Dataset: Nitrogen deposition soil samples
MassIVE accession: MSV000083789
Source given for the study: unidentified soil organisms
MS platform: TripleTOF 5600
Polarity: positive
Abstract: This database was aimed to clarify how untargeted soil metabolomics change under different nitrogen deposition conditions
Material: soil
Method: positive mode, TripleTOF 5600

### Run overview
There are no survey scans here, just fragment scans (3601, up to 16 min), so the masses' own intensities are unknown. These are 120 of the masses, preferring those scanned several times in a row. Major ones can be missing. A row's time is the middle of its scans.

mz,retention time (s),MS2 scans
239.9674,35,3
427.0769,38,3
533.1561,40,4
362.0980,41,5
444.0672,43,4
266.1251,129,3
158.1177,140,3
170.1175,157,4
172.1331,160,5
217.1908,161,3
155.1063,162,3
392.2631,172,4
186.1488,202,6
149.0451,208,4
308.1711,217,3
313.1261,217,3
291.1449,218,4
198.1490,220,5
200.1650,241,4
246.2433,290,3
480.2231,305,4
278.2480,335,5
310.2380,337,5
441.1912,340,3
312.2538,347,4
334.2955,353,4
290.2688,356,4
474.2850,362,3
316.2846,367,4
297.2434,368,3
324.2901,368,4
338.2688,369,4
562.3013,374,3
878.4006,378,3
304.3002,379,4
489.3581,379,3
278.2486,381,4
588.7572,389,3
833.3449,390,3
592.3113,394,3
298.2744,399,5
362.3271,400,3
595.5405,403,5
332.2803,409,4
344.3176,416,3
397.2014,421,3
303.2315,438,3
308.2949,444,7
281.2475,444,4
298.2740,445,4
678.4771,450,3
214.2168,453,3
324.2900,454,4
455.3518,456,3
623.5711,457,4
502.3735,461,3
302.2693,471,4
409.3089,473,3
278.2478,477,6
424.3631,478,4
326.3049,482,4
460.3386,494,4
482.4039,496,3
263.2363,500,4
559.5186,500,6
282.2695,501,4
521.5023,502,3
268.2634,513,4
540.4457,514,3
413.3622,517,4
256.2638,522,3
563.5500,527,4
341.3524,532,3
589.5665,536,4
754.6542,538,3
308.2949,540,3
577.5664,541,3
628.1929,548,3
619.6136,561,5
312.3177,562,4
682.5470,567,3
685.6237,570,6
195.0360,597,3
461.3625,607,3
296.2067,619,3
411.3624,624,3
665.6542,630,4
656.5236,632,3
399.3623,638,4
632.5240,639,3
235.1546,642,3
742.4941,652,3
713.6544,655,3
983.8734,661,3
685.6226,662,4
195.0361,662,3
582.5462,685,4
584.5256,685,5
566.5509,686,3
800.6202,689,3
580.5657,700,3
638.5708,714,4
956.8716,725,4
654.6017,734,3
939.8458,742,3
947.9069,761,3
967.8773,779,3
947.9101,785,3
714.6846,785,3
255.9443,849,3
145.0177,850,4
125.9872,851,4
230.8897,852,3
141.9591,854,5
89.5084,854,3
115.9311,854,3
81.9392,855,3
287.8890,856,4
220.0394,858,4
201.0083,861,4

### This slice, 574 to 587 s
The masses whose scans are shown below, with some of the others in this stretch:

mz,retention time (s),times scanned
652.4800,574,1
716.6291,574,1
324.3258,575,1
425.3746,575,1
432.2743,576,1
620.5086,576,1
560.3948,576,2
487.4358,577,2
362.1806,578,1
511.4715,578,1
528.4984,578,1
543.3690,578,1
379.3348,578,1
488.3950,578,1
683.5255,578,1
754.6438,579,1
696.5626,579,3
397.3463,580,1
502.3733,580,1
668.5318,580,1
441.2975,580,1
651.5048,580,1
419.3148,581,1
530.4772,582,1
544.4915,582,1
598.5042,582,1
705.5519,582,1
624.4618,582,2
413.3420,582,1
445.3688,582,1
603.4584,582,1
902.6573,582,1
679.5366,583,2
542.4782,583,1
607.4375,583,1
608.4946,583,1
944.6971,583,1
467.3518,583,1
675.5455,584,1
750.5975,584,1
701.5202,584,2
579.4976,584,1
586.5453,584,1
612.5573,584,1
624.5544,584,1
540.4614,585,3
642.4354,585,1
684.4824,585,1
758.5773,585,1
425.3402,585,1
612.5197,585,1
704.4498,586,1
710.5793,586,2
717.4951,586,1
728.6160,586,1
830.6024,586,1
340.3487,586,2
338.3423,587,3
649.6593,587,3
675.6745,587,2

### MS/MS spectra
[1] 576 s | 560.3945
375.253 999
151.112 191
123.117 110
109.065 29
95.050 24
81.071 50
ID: [M+NH4]+ of TG 30:6, C33H50O6 (rule-based lipid annotation).
Annotated peaks:
81.071: C6H9+
123.117: C9H15+
151.112: C10H15O+
375.253: C23H35O4+

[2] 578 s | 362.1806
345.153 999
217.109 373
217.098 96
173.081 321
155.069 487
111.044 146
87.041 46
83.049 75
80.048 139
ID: [M+NH4]+ of C16H24O8; best candidate, uncertain: 1,4,11,14-tetraoxacycloicosane-5,10,15,20-tetrone, O=C1CCCCC(=O)OCCOC(=O)CCCCC(=O)OCCO1. Class: Carboxylic acids and derivatives.
Annotated peaks:
83.049: C5H7O+
111.044: C6H7O2+
173.081: C8H13O4+
217.109: C10H17O5+
345.153: C16H25O8+ (loss of NH3)
Chance of each structure for C16H24O8 [M+NH4]+:
1,4,11,14-tetraoxacycloicosane-5,10,15,20-tetrone, O=C1CCCCC(=O)OCCOC(=O)CCCCC(=O)OCCO1 (53%)
1,6,11,16-tetraoxacycloicosane-2,5,12,15-tetrone, O=C1CCC(=O)OCCCCOC(=O)CCC(=O)OCCCCO1 (3%)
not listed (44%)

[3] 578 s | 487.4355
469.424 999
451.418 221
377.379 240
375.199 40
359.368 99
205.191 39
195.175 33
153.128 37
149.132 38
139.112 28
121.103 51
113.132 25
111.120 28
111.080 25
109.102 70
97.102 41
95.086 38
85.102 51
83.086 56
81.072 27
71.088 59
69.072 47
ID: Likely the lipid MG 26:0;O (C29H58O5, [M+H]+).
Annotated peaks:
69.072: C5H9+
83.086: C6H11+
85.102: C6H13+
97.102: C7H13+
109.102: C8H13+
121.103: C9H13+
359.368: C26H47+
377.379: C26H49O+
451.418: C29H55O3+ (loss of 2 H2O)
469.424: C29H57O4+ (loss of H2O)

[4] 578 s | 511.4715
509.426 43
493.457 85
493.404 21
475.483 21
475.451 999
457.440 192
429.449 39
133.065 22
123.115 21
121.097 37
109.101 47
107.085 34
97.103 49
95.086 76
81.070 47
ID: Best ion formula, uncertain: C32H63O4+.
Annotated peaks:
81.070: C6H9+
95.086: C7H11+
97.103: C7H13+
109.101: C8H13+
457.440: C32H57O+ (loss of 3 H2O)
475.451: C32H59O2+ (loss of 2 H2O)

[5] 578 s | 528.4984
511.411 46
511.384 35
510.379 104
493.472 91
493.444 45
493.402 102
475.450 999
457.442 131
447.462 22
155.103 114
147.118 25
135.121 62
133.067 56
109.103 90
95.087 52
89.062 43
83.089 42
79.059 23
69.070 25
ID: Formula candidates: C32H66NO4+, score 0.55. Under C32H66NO4+: peaks explained: 475.450 C32H59O2+, 457.442 C32H57O+, 109.103 C8H13+, 95.087 C7H11+. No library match.

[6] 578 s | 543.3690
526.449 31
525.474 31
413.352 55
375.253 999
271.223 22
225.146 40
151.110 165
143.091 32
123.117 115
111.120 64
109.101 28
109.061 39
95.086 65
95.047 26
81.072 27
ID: Elutes with scan 1, and together they fit one molecule, C33H50O6, as [M+NH4]+ there and [M+H]+ here. So this ion is probably C33H51O6+.
Annotated peaks:
95.086: C7H11+
123.117: C9H15+
375.253: C23H35O4+

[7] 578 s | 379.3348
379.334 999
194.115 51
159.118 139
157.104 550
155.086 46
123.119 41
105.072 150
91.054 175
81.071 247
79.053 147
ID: Best ion formula, uncertain: C28H43+. May be an in-source fragment.
Annotated peaks:
79.053: C6H7+
81.071: C6H9+
91.054: C7H7+
155.086: C12H11+
159.118: C12H15+
379.334: C28H43+ precursor

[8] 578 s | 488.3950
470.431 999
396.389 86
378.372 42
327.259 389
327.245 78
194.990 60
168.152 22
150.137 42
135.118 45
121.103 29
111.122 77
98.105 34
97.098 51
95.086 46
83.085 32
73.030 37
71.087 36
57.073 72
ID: Best ion formula, uncertain: C27H54NO6+. This scan alone may not settle the call. Much of the strong signal is not assigned to this ion.

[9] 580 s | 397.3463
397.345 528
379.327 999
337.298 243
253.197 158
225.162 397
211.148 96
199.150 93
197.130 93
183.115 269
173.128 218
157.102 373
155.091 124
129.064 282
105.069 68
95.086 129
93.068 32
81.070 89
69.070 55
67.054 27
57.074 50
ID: Composition C28H45O+; not identified further. Much of the strong signal is not assigned to this ion.

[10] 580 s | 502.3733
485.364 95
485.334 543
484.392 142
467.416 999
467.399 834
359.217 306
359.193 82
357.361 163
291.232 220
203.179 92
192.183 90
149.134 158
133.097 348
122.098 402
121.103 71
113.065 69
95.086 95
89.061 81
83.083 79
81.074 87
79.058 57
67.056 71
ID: Fragments with one fitting formula: 149.134 C11H17+, 121.103 C9H13+, 95.086 C7H11+, 89.061 C4H9O2+, 67.056 C5H7+. Formula: undetermined. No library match.

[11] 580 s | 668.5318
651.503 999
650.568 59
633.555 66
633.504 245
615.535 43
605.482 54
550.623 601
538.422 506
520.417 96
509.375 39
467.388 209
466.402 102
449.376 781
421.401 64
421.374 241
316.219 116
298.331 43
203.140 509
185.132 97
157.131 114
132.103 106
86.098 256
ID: Ion C36H70N5O6+, likely [M+NH4]+ of C36H66N4O6; structure open.
Annotated peaks:
86.098: C5H12N+
132.103: C6H14NO2+
185.132: C14H17+
203.140: C9H19N2O3+
421.374: C21H49N4O4+
449.376: C27H49N2O3+
467.388: C27H51N2O4+
651.503: C36H67N4O6+ (loss of NH3)

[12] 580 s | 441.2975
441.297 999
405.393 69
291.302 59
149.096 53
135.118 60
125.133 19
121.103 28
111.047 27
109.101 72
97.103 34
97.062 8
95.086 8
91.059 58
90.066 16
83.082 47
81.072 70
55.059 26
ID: Best ion formula, uncertain: C26H42NaO4+. This scan alone may not settle the call.

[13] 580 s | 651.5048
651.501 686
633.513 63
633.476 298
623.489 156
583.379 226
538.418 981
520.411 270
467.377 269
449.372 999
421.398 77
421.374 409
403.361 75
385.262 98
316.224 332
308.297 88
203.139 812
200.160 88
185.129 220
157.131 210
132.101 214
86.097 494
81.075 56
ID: Appears at about the same time as scan 11, and together they fit one molecule, C36H66N4O6, as [M+NH4]+ there and [M+H]+ here. That would make the ion C36H67N4O6+.
Annotated peaks:
86.097: C5H12N+
185.129: C9H17N2O2+
203.139: C9H19N2O3+
308.297: C20H38NO+
316.224: C15H30N3O4+
385.262: C21H37O6+
403.361: C27H47O2+
421.374: C21H49N4O4+
467.377: C28H51O5+
520.411: C30H54N3O4+
538.418: C30H56N3O5+
651.501: C36H67N4O6+ precursor

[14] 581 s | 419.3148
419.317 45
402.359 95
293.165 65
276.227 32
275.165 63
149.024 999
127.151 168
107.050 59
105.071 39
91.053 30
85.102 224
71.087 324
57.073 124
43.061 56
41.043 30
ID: Ion C26H43O4+, likely [M+H]+ of C26H42O4; structure open. Class: Benzene and substituted derivatives. This scan alone may not settle the call.
Annotated peaks:
85.102: C6H13+
107.050: C7H7O+
149.024: C8H5O3+
275.165: C17H23O3+
419.317: C26H43O4+ precursor
Chance of each structure for C26H42O4 [M+H]+:
Diisononyl phthalate, CC(C)CCCCCCOC(=O)c1ccccc1C(=O)OCCCCCCC(C)C (23%)
Bis(3,5,5-trimethylhexyl) phthalate, CC(CCOC(=O)c1ccccc1C(=O)OCCC(C)CC(C)(C)C)CC(C)(C)C (7%)
Octyl decyl phthalate, CCCCCCCCCCOC(=O)c1ccccc1C(=O)OCCCCCCCC (3%)
not listed (67%)

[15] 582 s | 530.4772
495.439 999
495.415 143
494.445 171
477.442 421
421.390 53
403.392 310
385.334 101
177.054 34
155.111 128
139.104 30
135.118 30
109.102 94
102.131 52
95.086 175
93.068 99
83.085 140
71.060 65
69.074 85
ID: Best ion formula, uncertain: C31H64NO5+. This scan alone may not settle the call.
Annotated peaks:
83.085: C6H11+
95.086: C7H11+
109.102: C8H13+
385.334: C23H45O4+
403.392: C28H51O+
495.439: C31H59O4+ (loss of H2O + NH3)

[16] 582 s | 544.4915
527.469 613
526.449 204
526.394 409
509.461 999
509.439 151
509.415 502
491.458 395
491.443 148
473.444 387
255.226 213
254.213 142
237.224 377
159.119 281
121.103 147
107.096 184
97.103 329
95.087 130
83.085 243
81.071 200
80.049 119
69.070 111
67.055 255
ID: Precursor loses NH3 to 527.469. Fragments with one fitting formula: 121.103 C9H13+, 97.103 C7H13+, 95.087 C7H11+, 83.085 C6H11+, 81.071 C6H9+, 69.070 C5H9+, 67.055 C5H7+. Formula: undetermined. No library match.

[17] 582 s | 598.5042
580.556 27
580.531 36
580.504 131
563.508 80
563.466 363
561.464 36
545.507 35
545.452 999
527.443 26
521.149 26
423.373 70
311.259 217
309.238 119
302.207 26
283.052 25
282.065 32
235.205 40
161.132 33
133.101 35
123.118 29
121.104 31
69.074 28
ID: Best ion formula, uncertain: C35H68NO6+. This scan alone may not settle the call.

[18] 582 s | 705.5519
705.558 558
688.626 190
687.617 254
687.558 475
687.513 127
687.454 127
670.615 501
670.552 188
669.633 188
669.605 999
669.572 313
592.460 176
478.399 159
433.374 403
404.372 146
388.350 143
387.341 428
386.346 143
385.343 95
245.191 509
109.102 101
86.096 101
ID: Precursor loses HCl to 669.572. Fragments with one fitting formula: 109.102 C8H13+, 86.096 C5H12N+. Formula: undetermined. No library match.

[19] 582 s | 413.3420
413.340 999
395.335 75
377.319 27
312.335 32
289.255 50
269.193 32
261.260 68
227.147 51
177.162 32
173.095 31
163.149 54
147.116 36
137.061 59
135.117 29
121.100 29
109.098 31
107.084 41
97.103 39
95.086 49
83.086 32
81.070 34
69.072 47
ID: Best ion formula, uncertain: C28H45O2+.
Annotated peaks:
81.070: C6H9+
83.086: C6H11+
95.086: C7H11+
97.103: C7H13+
135.117: C10H15+
137.061: C8H9O2+
147.116: C11H15+
163.149: C12H19+
261.260: C19H33+
269.193: C19H25O+
289.255: C20H33O+
377.319: C28H41+ (loss of 2 H2O)
395.335: C28H43O+ (loss of H2O)
413.340: C28H45O2+ precursor

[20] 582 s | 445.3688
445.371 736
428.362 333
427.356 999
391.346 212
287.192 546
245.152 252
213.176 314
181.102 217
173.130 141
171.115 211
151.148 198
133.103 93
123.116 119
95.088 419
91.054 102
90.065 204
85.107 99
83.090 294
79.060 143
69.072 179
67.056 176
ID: Best ion formula, uncertain: C29H49O3+.

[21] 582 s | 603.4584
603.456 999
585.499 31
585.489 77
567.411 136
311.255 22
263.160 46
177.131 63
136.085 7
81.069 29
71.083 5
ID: Composition C35H64NaO6+; not identified further. Another ion of the same compound would help confirm this.

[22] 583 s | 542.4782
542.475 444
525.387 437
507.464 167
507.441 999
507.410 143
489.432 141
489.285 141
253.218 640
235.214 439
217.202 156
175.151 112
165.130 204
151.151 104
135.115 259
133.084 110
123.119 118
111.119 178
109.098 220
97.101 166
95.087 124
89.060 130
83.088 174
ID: Best ion formula, uncertain: C32H64NO5+.

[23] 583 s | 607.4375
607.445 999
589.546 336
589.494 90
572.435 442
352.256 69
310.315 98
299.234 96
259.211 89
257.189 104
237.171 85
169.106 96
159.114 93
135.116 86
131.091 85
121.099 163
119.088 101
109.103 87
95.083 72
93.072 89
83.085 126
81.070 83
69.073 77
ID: Fragments with one fitting formula: 109.103 C8H13+, 93.072 C7H9+, 83.085 C6H11+. Formula: undetermined. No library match.

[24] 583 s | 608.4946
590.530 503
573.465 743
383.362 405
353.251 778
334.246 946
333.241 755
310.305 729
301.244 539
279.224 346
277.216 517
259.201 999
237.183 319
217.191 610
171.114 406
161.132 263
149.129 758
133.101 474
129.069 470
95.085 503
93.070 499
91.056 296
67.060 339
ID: Fragments with one fitting formula: 93.070 C7H9+. Formula: undetermined. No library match.

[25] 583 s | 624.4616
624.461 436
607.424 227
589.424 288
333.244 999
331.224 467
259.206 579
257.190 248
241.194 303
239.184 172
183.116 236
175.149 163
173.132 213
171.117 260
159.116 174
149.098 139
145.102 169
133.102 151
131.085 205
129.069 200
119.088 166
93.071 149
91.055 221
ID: Composition C39H62NO5+; not identified further.
Annotated peaks:
91.055: C7H7+
93.071: C7H9+
131.085: C10H11+
133.102: C10H13+
145.102: C11H13+
149.098: C10H13O+
171.117: C13H15+
173.132: C13H17+
175.149: C13H19+
183.116: C14H15+
241.194: C18H25+
257.190: C18H25O+
259.206: C18H27O+
333.244: C21H33O3+
589.424: C39H57O4+ (loss of H2O + NH3)
624.461: C39H62NO5+ precursor

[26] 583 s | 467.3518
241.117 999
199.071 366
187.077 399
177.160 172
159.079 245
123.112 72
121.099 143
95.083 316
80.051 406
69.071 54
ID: Best ion formula, uncertain: C29H48NaO3+. Another ion of the same compound would help confirm this.

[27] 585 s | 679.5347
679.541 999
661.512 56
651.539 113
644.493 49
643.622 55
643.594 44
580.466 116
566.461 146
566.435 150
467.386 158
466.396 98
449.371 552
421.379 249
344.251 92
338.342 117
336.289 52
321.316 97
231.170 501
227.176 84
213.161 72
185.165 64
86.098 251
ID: Ion C38H71N4O6+, likely [M+H]+ of C38H70N4O6; structure open.
Annotated peaks:
86.098: C5H12N+
185.165: C10H21N2O+
213.161: C11H21N2O2+
227.176: C12H23N2O2+
231.170: C11H23N2O3+
321.316: C22H41O+
338.342: C22H44NO+
566.435: C35H56N3O3+
566.461: C37H60NO3+
580.466: C33H62N3O5+ (loss of C5H9NO)
651.539: C37H71N4O5+ (loss of CO)
679.541: C38H71N4O6+ precursor

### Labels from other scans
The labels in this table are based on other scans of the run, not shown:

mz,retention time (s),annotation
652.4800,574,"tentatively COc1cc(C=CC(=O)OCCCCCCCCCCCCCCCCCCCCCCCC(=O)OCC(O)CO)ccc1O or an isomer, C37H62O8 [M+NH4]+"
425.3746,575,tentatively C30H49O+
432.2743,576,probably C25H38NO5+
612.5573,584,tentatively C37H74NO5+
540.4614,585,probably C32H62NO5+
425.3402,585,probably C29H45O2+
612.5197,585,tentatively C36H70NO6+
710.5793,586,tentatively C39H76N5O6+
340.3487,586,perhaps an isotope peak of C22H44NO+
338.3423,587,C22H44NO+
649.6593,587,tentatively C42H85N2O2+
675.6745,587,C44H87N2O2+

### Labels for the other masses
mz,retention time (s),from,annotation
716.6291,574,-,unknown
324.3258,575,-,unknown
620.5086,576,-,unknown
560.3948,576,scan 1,"TG 30:6, C33H50O6 [M+NH4]+"
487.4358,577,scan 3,"likely MG 26:0;O, C29H58O5 [M+H]+"
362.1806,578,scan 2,"tentatively 1,4,11,14-tetraoxacycloicosane-5,10,15,20-tetrone, C16H24O8 [M+NH4]+, usually a lab contaminant"
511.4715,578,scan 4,tentatively C32H63O4+
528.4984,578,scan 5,unknown
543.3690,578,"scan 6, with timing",probably [M+H]+ of the molecule that gives 560.3948 (TG 30:6)
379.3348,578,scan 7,tentatively C28H43+
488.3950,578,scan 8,tentatively C27H54NO6+ (the spectrum may be mixed)
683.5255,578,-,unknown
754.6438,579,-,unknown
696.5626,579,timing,probably [M+NH4]+ of the molecule that gives 679.5366 (C38H70N4O6)
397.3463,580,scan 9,probably C28H45O+ (the spectrum may be mixed)
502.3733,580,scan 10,unknown
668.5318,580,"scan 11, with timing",probably [M+NH4]+ of the molecule that gives 651.5048 (C36H66N4O6)
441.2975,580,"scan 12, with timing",probably [M+Na]+ of the molecule that gives 419.3148 (C26H42O4)
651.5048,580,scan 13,probably C36H66N4O6 [M+H]+
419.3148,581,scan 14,probably C26H42O4 [M+H]+
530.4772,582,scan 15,tentatively C31H64NO5+
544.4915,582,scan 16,unknown
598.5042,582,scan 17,tentatively C35H68NO6+
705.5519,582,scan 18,unknown
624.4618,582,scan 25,C39H62NO5+
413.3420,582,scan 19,tentatively C28H45O2+
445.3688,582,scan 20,tentatively C29H49O3+
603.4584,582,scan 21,probably C35H64NaO6+
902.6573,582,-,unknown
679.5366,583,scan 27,probably C38H70N4O6 [M+H]+
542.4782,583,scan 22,tentatively C32H64NO5+
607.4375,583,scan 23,unknown
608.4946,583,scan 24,unknown
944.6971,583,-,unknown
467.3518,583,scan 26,tentatively C29H48NaO3+
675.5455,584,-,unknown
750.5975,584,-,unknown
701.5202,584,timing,probably [M+Na]+ of the molecule that gives 679.5366 (C38H70N4O6)
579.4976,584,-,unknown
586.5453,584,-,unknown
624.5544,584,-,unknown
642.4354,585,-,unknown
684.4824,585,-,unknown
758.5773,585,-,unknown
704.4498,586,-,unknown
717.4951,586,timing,probably [M+K]+ of the molecule that gives 679.5366 (C38H70N4O6)
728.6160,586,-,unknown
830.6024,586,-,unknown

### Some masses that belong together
- At 576 s, 2 masses probably come from one molecule, TG 30:6 (C33H50O6): 560.3948 [M+NH4]+ and 543.3690 [M+H]+.
- At 580 s, 2 masses probably come from one molecule, C36H66N4O6: 651.5048 [M+H]+ and 668.5318 [M+NH4]+.
- At 581 s, 2 masses probably come from one molecule, C26H42O4: 419.3148 [M+H]+ and 441.2975 [M+Na]+.
- At 583 s, 4 masses probably come from one molecule, C38H70N4O6: 679.5366 [M+H]+, 701.5202 [M+Na]+, 696.5626 [M+NH4]+ and 717.4951 [M+K]+.